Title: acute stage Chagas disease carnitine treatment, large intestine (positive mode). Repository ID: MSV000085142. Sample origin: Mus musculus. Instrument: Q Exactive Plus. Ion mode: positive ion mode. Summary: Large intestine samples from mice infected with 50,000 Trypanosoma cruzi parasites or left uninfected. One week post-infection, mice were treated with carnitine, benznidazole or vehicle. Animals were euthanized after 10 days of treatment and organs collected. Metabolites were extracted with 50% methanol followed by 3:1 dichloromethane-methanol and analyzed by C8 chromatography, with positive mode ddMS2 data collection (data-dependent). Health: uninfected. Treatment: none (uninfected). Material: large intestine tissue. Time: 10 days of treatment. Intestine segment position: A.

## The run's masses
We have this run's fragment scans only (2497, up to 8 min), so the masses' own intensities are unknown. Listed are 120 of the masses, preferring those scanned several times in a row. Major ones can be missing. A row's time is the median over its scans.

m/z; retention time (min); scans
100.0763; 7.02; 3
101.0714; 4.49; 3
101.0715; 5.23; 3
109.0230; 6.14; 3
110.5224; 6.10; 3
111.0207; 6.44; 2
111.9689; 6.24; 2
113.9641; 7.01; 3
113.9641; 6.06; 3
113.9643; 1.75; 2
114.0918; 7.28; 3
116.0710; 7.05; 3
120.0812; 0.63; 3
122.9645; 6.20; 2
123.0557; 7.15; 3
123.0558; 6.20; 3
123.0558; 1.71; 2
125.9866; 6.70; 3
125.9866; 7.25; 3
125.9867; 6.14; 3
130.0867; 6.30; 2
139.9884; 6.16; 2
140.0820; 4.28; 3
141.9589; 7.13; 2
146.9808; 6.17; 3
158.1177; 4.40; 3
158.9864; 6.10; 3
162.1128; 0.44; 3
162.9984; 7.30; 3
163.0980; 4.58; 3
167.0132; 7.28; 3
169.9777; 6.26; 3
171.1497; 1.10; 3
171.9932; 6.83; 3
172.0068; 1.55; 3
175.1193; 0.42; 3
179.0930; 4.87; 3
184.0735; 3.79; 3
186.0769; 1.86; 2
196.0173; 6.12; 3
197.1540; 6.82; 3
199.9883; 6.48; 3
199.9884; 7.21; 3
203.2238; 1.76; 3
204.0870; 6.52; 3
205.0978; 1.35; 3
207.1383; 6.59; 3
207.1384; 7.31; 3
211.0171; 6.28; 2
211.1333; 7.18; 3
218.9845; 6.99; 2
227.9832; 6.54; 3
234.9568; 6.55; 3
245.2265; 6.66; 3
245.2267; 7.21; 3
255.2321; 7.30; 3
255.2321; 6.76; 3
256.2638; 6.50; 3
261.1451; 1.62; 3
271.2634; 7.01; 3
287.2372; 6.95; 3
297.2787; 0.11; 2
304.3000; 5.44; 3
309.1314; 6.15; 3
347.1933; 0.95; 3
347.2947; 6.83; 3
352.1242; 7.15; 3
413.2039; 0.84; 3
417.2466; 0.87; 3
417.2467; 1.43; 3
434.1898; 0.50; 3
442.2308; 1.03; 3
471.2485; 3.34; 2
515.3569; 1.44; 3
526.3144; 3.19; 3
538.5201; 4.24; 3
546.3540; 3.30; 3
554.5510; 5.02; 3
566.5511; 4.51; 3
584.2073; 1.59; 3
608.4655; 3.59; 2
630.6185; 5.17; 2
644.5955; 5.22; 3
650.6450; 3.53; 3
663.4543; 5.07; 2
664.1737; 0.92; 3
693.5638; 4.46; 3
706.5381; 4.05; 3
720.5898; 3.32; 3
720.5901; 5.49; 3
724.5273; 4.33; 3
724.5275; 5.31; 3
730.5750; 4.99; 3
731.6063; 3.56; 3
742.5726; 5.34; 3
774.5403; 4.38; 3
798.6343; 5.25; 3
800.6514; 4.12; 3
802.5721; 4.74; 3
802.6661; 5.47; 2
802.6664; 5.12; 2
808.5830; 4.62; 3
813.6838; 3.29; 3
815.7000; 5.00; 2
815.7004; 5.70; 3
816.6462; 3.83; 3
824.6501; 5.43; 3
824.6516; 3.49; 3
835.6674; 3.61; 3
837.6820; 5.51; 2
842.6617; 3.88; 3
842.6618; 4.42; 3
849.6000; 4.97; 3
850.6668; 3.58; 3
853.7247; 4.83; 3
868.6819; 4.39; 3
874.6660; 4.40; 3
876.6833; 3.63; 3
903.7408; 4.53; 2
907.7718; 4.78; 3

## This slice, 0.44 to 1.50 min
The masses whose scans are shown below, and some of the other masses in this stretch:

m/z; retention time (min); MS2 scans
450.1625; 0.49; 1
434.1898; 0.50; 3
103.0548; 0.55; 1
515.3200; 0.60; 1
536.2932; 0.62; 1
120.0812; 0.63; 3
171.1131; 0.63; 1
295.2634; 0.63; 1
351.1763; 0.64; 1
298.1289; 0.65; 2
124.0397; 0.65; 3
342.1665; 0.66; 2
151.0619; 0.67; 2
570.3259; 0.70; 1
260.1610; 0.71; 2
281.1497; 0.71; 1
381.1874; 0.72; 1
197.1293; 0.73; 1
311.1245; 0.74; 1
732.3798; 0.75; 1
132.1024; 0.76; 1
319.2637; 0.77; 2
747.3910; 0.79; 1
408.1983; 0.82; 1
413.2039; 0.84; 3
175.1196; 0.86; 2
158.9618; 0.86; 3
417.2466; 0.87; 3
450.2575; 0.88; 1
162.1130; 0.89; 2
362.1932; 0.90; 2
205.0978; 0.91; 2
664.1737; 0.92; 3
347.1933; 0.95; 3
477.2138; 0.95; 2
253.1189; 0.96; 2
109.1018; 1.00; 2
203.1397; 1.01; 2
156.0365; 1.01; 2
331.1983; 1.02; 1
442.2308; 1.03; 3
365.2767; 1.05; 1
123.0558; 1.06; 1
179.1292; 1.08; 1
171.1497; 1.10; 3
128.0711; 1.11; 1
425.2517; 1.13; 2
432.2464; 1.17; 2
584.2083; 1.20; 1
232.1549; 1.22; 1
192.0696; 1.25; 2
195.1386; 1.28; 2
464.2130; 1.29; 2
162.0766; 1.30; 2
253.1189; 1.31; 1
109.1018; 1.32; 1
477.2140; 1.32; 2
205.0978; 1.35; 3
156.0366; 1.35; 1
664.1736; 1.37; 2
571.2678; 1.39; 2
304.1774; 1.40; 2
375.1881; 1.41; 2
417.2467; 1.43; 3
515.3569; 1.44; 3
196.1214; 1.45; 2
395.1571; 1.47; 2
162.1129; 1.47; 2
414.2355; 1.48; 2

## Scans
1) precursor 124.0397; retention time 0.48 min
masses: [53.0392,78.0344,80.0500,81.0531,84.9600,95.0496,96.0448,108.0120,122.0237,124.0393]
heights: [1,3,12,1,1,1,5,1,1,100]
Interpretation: The ion is C6H6NO2+. Likely class: Pyridines and derivatives.
Peaks:
m/z 53.0392 C4H5+ (loss of C2HNO2)
m/z 78.0344 C5H4N+ (loss of CH2O2)
m/z 80.0500 C5H6N+ (loss of CO2)
m/z 96.0448 C5H6NO+ (loss of CO)
m/z 124.0393 precursor

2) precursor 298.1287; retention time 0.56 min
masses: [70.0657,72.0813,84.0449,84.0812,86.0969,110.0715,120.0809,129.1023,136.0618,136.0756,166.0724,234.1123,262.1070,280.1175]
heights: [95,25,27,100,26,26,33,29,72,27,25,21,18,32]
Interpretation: Ion C14H20NO6+, likely [M+H]+ of C14H19NO6; structure open. This scan alone may not settle the call.
Peaks:
m/z 70.0657 C4H8N+
m/z 72.0813 C4H10N+
m/z 84.0449 C4H6NO+
m/z 84.0812 C5H10N+
m/z 86.0969 C5H12N+
m/z 120.0809 C8H10N+
m/z 136.0618 C4H10NO4+
m/z 136.0756 C8H10NO+
m/z 234.1123 C13H16NO3+ (loss of CH2O2 + H2O)
m/z 262.1070 C14H16NO4+ (loss of 2 H2O)
m/z 280.1175 C14H18NO5+ (loss of H2O)

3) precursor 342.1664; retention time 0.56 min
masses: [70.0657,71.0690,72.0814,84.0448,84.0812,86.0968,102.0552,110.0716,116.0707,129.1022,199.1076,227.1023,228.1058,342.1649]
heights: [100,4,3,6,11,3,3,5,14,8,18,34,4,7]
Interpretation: [M+H]+ of C15H23N3O6; probably Pro-Glu-Pro, O=C(O)CCC(NC(=O)C1CCCN1)C(=O)N1CCCC1C(=O)O or a near isomer. Likely class: Polypeptides.
Peaks:
m/z 70.0657 C4H8N+
m/z 84.0448 C4H6NO+
m/z 84.0812 C5H10N+
m/z 110.0716 C5H8N3+
m/z 116.0707 C5H10NO2+
m/z 129.1022 C6H13N2O+
m/z 199.1076 C9H15N2O3+
m/z 227.1023 C10H15N2O4+
m/z 342.1649 precursor

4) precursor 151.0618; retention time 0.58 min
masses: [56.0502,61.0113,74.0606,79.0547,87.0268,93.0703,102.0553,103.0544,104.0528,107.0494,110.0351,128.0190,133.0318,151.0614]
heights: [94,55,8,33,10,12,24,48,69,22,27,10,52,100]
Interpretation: Ion C6H7N4O+, likely [M+H]+ of C6H6N4O; structure open. Some main peaks are unassigned, so the spectrum may be mixed.

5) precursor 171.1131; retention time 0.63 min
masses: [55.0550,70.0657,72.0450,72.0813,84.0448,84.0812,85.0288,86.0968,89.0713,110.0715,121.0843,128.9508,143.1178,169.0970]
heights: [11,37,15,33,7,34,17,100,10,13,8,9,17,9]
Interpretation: Best ion formula, uncertain: C8H15N2O2+.
Chance of each structure for C8H14N2O2 [M+H]+:
0.11 2-methyl-5-propan-2-yl-2,5-dihydropyrazine-3,6-diol, CC1N=C(O)C(C(C)C)N=C1O
0.89 none of these
Peaks:
m/z 55.0550 C4H7+
m/z 70.0657 C4H8N+
m/z 72.0450 C3H6NO+ (loss of C5H9NO)
m/z 72.0813 C4H10N+ (loss of C4H5NO2)
m/z 84.0448 C4H6NO+ (loss of C4H9NO)
m/z 84.0812 C5H10N+ (loss of C3H5NO2)
m/z 85.0288 C4H5O2+ (loss of C4H10N2)
m/z 86.0968 C5H12N+ (loss of C3H3NO2)
m/z 89.0713 C3H9N2O+ (loss of C5H6O)
m/z 143.1178 C7H15N2O+ (loss of CO)

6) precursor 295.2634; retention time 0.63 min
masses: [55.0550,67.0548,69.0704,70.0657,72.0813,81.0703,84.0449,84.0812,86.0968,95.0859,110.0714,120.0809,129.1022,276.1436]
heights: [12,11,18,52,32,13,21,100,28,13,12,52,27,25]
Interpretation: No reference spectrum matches. No formula scored well. Small ions: 95.0859 C7H11+, 86.0968 C5H12N+, 84.0812 C5H10N+, 84.0449 C4H6NO+, 81.0703 C6H9+, 72.0813 C4H10N+, 70.0657 C4H8N+, 69.0704 C5H9+, 67.0548 C5H7+, 55.0550 C4H7+.

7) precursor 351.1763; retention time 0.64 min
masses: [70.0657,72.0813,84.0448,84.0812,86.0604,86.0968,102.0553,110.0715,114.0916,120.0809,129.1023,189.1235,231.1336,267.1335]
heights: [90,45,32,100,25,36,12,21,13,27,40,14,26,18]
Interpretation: Best ion formula, uncertain: C14H27N2O8+. Another ion of the same compound would help confirm this.
Peaks:
m/z 70.0657 C4H8N+
m/z 72.0813 C4H10N+
m/z 84.0448 C4H6NO+
m/z 84.0812 C5H10N+
m/z 86.0604 C4H8NO+
m/z 86.0968 C5H12N+
m/z 102.0553 C4H8NO2+
m/z 114.0916 C6H12NO+
m/z 120.0809 C8H10N+
m/z 129.1023 C6H13N2O+
m/z 189.1235 C8H17N2O3+
m/z 231.1336 C10H19N2O4+
m/z 267.1335 C13H19N2O4+

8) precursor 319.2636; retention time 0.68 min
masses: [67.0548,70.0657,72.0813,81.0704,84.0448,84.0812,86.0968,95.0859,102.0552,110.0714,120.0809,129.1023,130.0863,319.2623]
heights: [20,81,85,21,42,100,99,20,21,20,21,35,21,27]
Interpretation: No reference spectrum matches. No formula scored well. Small ions: 110.0714 C5H8N3+, 102.0552 C4H8NO2+, 95.0859 C7H11+, 86.0968 C5H12N+, 84.0812 C5H10N+, 84.0448 C4H6NO+, 81.0704 C6H9+, 72.0813 C4H10N+, 70.0657 C4H8N+, 67.0548 C5H7+.

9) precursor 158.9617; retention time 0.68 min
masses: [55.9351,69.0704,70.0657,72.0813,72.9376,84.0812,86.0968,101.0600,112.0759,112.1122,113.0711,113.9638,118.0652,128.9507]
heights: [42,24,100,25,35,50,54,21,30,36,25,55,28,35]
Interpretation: Likely salt cluster ion.

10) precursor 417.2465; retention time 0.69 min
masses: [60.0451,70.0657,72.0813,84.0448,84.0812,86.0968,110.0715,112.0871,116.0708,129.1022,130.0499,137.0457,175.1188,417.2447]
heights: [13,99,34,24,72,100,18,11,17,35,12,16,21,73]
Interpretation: Ion C17H33N6O6+, likely [M+H]+ of C17H32N6O6; structure open. Likely class: Polypeptides.
Peaks:
m/z 60.0451 C2H6NO+
m/z 70.0657 C4H8N+
m/z 72.0813 C4H10N+
m/z 84.0448 C4H6NO+
m/z 84.0812 C5H10N+
m/z 86.0968 C5H12N+
m/z 110.0715 C5H8N3+
m/z 112.0871 C5H10N3+
m/z 116.0708 C5H10NO2+
m/z 129.1022 C6H13N2O+
m/z 130.0499 C5H8NO3+
m/z 175.1188 C6H15N4O2+
m/z 417.2447 precursor

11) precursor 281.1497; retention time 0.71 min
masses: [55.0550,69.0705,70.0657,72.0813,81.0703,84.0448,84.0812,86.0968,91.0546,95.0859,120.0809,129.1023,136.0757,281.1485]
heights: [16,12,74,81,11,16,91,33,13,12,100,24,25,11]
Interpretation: [M+H]+ of C14H20N2O4; a weak lead is Val-Tyr, CC(C)C(N)C(=O)NC(Cc1ccc(O)cc1)C(=O)O or something close to it. Likely class: Carboxylic acids and derivatives.
Peaks:
m/z 55.0550 C4H7+
m/z 69.0705 C5H9+
m/z 70.0657 C4H8N+
m/z 72.0813 C4H10N+
m/z 81.0703 C6H9+
m/z 84.0448 C4H6NO+
m/z 84.0812 C5H10N+
m/z 86.0968 C5H12N+
m/z 91.0546 C7H7+
m/z 95.0859 C7H11+
m/z 120.0809 C8H10N+
m/z 129.1023 C6H13N2O+
m/z 136.0757 C8H10NO+
m/z 281.1485 precursor

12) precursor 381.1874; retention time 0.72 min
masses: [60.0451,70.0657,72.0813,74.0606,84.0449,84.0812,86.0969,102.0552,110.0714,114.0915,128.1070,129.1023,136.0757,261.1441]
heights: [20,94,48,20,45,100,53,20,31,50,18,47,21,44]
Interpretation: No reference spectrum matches. Candidate ion formulas, none certain: C15H29N2O9+ 0.47. Small ions: 110.0714 C5H8N3+, 102.0552 C4H8NO2+, 86.0969 C5H12N+, 84.0812 C5H10N+, 84.0449 C4H6NO+, 74.0606 C3H8NO+, 72.0813 C4H10N+, 70.0657 C4H8N+, 60.0451 C2H6NO+.

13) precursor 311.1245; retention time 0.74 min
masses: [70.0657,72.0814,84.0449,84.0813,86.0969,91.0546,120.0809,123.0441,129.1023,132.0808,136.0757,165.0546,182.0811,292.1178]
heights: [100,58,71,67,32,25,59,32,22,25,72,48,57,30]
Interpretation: Ion C14H19N2O6+, likely [M+H]+ of C14H18N2O6; structure open.
Chance of each structure for C14H18N2O6 [M+H]+:
0.25 Glutamyltyrosine, NC(CCC(=O)NC(Cc1ccc(O)cc1)C(=O)O)C(=O)O
0.06 alpha-Glutamyl-Tyrosine, NC(CCC(=O)O)C(=O)NC(Cc1ccc(O)cc1)C(=O)O
0.69 none of these
Peaks:
m/z 70.0657 C4H8N+
m/z 72.0814 C4H10N+
m/z 84.0449 C4H6NO+
m/z 84.0813 C5H10N+
m/z 86.0969 C5H12N+
m/z 91.0546 C7H7+
m/z 120.0809 C8H10N+
m/z 123.0441 C7H7O2+
m/z 129.1023 C6H13N2O+
m/z 132.0808 C9H10N+
m/z 136.0757 C8H10NO+
m/z 165.0546 C9H9O3+
m/z 182.0811 C9H12NO3+

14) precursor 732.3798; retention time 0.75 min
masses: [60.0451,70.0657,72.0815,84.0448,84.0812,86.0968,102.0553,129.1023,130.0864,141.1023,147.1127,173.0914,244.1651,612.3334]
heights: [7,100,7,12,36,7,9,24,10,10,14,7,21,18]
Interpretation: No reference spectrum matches. No formula scored well. Small ions: 147.1127 C6H15N2O2+, 102.0553 C4H8NO2+, 86.0968 C5H12N+, 84.0812 C5H10N+, 84.0448 C4H6NO+, 72.0815 C4H10N+, 70.0657 C4H8N+, 60.0451 C2H6NO+.

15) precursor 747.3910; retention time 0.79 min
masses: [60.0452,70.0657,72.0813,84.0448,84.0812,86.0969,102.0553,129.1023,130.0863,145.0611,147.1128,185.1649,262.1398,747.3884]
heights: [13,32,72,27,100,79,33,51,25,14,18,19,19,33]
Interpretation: [M+H]+ of C31H54N8O13; a weak lead is CC(C)CC(NC(=O)C(N)C(C)C)C(=O)NC(CO)C(=O)NCC(=O)NC(CCC(=O)O)C(=O)NC(CC(=O)O)C(=O)NC(CCCCN)C(=O)O or something close to it.
Chance of each structure for C31H54N8O13 [M+H]+:
0.33 CC(C)CC(NC(=O)C(N)C(C)C)C(=O)NC(CO)C(=O)NCC(=O)NC(CCC(=O)O)C(=O)NC(CC(=O)O)C(=O)NC(CCCCN)C(=O)O
0.67 none of these
Peaks:
m/z 60.0452 C2H6NO+
m/z 70.0657 C4H8N+
m/z 72.0813 C4H10N+
m/z 84.0448 C4H6NO+
m/z 84.0812 C5H10N+
m/z 86.0969 C5H12N+
m/z 102.0553 C4H8NO2+
m/z 129.1023 C6H13N2O+
m/z 130.0863 C6H12NO2+
m/z 145.0611 C5H9N2O3+
m/z 147.1128 C6H15N2O2+
m/z 185.1649 C10H21N2O+
m/z 262.1398 C10H20N3O5+
m/z 747.3884 precursor

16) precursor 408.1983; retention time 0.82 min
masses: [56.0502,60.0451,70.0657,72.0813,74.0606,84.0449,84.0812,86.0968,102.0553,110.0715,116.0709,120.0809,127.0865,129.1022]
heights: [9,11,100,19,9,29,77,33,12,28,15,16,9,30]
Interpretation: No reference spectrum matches. Candidate ion formulas, none certain: C16H30N3O9+ 0.28. Small ions: 120.0809 C8H10N+, 116.0709 C5H10NO2+, 110.0715 C5H8N3+, 102.0553 C4H8NO2+, 86.0968 C5H12N+, 84.0812 C5H10N+, 84.0449 C4H6NO+, 74.0606 C3H8NO+, 72.0813 C4H10N+, 70.0657 C4H8N+, 60.0451 C2H6NO+, 56.0502 C3H6N+.

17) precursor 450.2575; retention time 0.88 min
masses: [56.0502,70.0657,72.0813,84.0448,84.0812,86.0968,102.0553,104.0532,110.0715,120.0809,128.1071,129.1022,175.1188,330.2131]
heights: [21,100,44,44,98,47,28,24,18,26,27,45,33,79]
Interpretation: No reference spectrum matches. No formula scored well. Small ions: 120.0809 C8H10N+, 110.0715 C5H8N3+, 102.0553 C4H8NO2+, 86.0968 C5H12N+, 84.0812 C5H10N+, 84.0448 C4H6NO+, 72.0813 C4H10N+, 70.0657 C4H8N+, 56.0502 C3H6N+.

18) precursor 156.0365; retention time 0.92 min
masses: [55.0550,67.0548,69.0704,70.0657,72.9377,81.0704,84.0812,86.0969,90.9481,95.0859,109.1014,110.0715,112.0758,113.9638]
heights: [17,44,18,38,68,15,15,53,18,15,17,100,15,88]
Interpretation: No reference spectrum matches. No formula scored well.

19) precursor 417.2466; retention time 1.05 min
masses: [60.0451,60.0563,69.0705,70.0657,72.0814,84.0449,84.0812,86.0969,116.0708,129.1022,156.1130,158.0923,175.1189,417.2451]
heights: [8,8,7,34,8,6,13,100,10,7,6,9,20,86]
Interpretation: Ion C17H33N6O6+, likely [M+H]+ of C17H32N6O6; structure open. Likely class: Polypeptides.
Peaks:
m/z 60.0451 C2H6NO+
m/z 69.0705 C5H9+
m/z 70.0657 C4H8N+
m/z 72.0814 C4H10N+
m/z 84.0449 C4H6NO+
m/z 84.0812 C5H10N+
m/z 86.0969 C5H12N+
m/z 116.0708 C5H10NO2+
m/z 129.1022 C6H13N2O+
m/z 156.1130 C7H14N3O+
m/z 158.0923 C6H12N3O2+
m/z 175.1189 C6H15N4O2+
m/z 417.2451 precursor

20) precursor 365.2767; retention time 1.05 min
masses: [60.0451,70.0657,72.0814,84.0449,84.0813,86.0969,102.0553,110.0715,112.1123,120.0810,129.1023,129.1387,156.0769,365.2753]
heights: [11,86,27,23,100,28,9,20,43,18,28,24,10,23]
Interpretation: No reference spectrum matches. No formula scored well. Small ions: 156.0769 C6H10N3O2+, 129.1387 C7H17N2+, 120.0810 C8H10N+, 112.1123 C7H14N+, 110.0715 C5H8N3+, 102.0553 C4H8NO2+, 86.0969 C5H12N+, 84.0813 C5H10N+, 84.0449 C4H6NO+, 72.0814 C4H10N+, 70.0657 C4H8N+, 60.0451 C2H6NO+.

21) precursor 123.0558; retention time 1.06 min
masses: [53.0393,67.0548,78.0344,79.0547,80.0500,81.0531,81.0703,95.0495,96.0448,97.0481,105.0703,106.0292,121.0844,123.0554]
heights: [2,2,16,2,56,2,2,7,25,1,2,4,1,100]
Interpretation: Nicotinamide, C6H6N2O, [M+H]+, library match (level 2). SMILES NC(=O)c1cccnc1. (Organoheterocyclic compounds / Pyridines and derivatives).
Peaks:
m/z 53.0393 C4H5+ (loss of C2H2N2O)
m/z 78.0344 C5H4N+ (loss of CH3NO)
m/z 80.0500 C5H6N+ (loss of HNCO)
m/z 96.0448 C5H6NO+ (loss of HCN)
m/z 106.0292 C6H4NO+ (loss of NH3)
m/z 123.0554 precursor

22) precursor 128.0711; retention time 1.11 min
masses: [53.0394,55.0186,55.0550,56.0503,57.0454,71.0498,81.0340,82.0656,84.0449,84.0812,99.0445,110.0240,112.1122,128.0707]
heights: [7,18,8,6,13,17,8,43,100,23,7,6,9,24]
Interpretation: The ion is C6H10NO2+.
Peaks:
m/z 53.0394 C4H5+ (loss of C2H5NO2)
m/z 55.0186 C3H3O+ (loss of C3H7NO)
m/z 55.0550 C4H7+ (loss of C2H3NO2)
m/z 56.0503 C3H6N+ (loss of C3H4O2)
m/z 71.0498 C4H7O+ (loss of C2H3NO)
m/z 81.0340 C5H5O+ (loss of CH5NO)
m/z 82.0656 C5H8N+ (loss of CH2O2)
m/z 84.0449 C4H6NO+ (loss of C2H4O)
m/z 84.0812 C5H10N+ (loss of CO2)
m/z 99.0445 C5H7O2+ (loss of CH3N)
m/z 128.0707 precursor

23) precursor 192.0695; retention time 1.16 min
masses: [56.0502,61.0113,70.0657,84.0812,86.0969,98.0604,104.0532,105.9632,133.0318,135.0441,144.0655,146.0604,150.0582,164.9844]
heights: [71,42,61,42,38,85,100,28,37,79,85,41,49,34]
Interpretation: C7H13NO3S, [M+H]+: N-acetyl-dl-methionine or an isomer (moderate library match). CSCCC(NC(C)=O)C(=O)O. Class: Carboxylic acids and derivatives.
Peaks:
m/z 56.0502 C3H6N+
m/z 61.0113 C2H5S+
m/z 70.0657 C4H8N+
m/z 84.0812 C5H10N+
m/z 86.0969 C5H12N+
m/z 98.0604 C5H8NO+ (loss of C2H6O2S)
m/z 104.0532 C4H10NS+ (loss of C3H4O3)
m/z 133.0318 C5H9O2S+ (loss of C2H5NO)
m/z 144.0655 C6H10NO3+ (loss of CH4S)
m/z 150.0582 C5H12NO2S+ (loss of C2H2O)

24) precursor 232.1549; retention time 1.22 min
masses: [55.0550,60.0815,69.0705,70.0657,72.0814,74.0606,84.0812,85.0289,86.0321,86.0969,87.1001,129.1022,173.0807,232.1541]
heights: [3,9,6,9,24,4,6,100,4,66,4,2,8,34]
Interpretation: Level 3: CAR 4:0 | C11H21NO4 | [M+H]+.
Peaks:
m/z 60.0815 C3H10N+
m/z 69.0705 C5H9+
m/z 70.0657 C4H8N+
m/z 72.0814 C4H10N+
m/z 84.0812 C5H10N+
m/z 85.0289 C4H5O2+
m/z 86.0969 C5H12N+
m/z 173.0807 C8H13O4+ (loss of C3H9N)
m/z 232.1541 precursor

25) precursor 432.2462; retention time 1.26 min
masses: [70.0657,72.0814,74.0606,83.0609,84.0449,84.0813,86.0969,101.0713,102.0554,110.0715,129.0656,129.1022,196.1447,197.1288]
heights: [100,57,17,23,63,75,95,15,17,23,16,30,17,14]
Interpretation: Ion C18H34N5O7+, likely [M+H]+ of C18H33N5O7; structure open.
Chance of each structure for C18H33N5O7 [M+H]+:
0.14 CC(C)CC(NC(=O)C(N)CCC(N)=O)C(=O)NC(C)C(=O)NC(C(=O)O)C(C)O (in silico)
0.04 CCC(C)C(NC(=O)C(N)CCC(N)=O)C(=O)NC(C)C(=O)NC(C(=O)O)C(C)O (in silico)
0.82 none of these
Peaks:
m/z 70.0657 C4H8N+
m/z 72.0814 C4H10N+
m/z 74.0606 C3H8NO+
m/z 83.0609 C4H7N2+
m/z 84.0449 C4H6NO+
m/z 84.0813 C5H10N+
m/z 86.0969 C5H12N+
m/z 101.0713 C4H9N2O+
m/z 102.0554 C4H8NO2+
m/z 110.0715 C5H8N3+
m/z 129.0656 C5H9N2O2+
m/z 129.1022 C6H13N2O+
m/z 196.1447 C10H18N3O+
m/z 197.1288 C10H17N2O2+

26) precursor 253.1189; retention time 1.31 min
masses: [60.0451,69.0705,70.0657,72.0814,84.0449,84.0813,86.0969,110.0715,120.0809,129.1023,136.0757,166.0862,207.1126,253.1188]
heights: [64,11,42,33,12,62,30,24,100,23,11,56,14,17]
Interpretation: Formula C12H16N2O4, ion [M+H]+. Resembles Ser-phe (NC(CO)C(=O)NC(Cc1ccccc1)C(=O)O) but not peak for peak; possibly an isomer. Compound class: Organic acids and derivatives > Carboxylic acids and derivatives.
Peaks:
m/z 60.0451 C2H6NO+
m/z 69.0705 C5H9+
m/z 70.0657 C4H8N+
m/z 72.0814 C4H10N+
m/z 84.0449 C4H6NO+
m/z 84.0813 C5H10N+
m/z 86.0969 C5H12N+
m/z 120.0809 C8H10N+
m/z 129.1023 C6H13N2O+
m/z 136.0757 C8H10NO+
m/z 166.0862 C9H12NO2+ (loss of C3H5NO2)
m/z 207.1126 C11H15N2O2+ (loss of CH2O2)
m/z 253.1188 precursor

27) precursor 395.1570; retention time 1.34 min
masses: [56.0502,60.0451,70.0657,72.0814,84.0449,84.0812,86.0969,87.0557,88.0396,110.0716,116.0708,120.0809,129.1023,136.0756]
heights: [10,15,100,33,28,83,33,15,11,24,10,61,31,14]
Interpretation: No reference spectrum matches. Candidate ion formulas, none certain: C17H23N4O7+ 0.16. Small ions: 120.0809 C8H10N+, 116.0708 C5H10NO2+, 110.0716 C5H8N3+, 88.0396 C3H6NO2+, 87.0557 C3H7N2O+, 86.0969 C5H12N+, 84.0812 C5H10N+, 84.0449 C4H6NO+, 72.0814 C4H10N+, 70.0657 C4H8N+, 60.0451 C2H6NO+, 56.0502 C3H6N+.

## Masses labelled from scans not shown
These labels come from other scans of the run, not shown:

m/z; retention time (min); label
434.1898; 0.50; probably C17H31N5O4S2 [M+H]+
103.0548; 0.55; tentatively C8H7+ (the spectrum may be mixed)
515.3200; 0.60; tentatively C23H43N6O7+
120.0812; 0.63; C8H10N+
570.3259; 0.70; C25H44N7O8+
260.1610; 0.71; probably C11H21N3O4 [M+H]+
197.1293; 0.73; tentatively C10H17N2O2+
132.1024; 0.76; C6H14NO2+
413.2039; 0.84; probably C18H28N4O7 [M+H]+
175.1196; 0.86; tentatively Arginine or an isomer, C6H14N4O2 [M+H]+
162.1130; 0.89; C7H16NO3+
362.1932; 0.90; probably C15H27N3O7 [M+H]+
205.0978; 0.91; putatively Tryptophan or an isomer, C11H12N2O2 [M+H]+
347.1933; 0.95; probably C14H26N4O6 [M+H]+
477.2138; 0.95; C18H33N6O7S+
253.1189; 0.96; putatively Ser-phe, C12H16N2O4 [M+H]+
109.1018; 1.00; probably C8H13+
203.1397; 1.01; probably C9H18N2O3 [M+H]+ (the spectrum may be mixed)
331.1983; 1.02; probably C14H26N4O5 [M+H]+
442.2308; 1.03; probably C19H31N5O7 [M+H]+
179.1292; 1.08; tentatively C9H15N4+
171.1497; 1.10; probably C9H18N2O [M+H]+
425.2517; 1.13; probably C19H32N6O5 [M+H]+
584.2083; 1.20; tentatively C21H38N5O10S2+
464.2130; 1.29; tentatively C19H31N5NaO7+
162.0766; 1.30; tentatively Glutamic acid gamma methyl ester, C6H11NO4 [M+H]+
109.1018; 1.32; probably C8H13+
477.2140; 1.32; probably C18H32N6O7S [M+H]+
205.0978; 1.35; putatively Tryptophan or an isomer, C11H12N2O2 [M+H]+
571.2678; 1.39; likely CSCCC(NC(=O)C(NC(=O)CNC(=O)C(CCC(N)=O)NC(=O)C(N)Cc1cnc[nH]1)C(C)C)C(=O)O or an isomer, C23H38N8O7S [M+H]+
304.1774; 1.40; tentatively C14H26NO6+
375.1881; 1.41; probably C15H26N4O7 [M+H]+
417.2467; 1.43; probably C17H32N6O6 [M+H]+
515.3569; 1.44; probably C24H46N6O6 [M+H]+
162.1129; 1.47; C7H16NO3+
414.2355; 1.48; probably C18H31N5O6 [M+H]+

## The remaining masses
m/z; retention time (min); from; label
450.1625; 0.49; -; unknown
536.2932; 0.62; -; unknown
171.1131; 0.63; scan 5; tentatively C8H15N2O2+
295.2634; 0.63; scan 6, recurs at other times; unknown (perhaps background, or a peak's tail)
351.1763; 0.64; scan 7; tentatively C14H27N2O8+
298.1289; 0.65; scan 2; probably C14H19NO6 [M+H]+
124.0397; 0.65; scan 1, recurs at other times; C6H6NO2+ (perhaps background, or a peak's tail)
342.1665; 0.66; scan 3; likely Pro-Glu-Pro or an isomer, C15H23N3O6 [M+H]+
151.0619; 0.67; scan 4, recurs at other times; probably C6H6N4O [M+H]+ (the spectrum may be mixed) (perhaps background, or a peak's tail)
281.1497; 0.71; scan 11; tentatively Val-Tyr or an isomer, C14H20N2O4 [M+H]+
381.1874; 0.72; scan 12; unknown
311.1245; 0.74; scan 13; probably C14H18N2O6 [M+H]+
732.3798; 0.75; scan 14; unknown
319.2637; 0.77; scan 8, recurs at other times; unknown (perhaps background, or a peak's tail)
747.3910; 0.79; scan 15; tentatively CC(C)CC(NC(=O)C(N)C(C)C)C(=O)NC(CO)C(=O)NCC(=O)NC(CCC(=O)O)C(=O)NC(CC(=O)O)C(=O)NC(CCCCN)C(=O)O or an isomer, C31H54N8O13 [M+H]+
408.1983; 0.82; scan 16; unknown
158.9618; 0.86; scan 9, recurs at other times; probably a salt cluster ion (perhaps background, or a peak's tail)
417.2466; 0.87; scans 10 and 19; probably C17H32N6O6 [M+H]+
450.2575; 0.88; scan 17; unknown
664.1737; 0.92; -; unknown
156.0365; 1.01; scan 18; unknown
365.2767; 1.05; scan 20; unknown
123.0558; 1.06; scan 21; putatively Nicotinamide, C6H6N2O [M+H]+
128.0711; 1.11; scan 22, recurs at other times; C6H10NO2+ (perhaps background, or a peak's tail)
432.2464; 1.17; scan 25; probably C18H33N5O7 [M+H]+
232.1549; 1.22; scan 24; CAR 4:0, C11H21NO4 [M+H]+
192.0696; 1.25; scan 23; tentatively N-acetyl-dl-methionine or an isomer, C7H13NO3S [M+H]+
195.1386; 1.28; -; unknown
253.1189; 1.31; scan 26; tentatively Ser-phe or an isomer, C12H16N2O4 [M+H]+
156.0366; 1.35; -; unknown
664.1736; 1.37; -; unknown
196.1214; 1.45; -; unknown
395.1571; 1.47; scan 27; unknown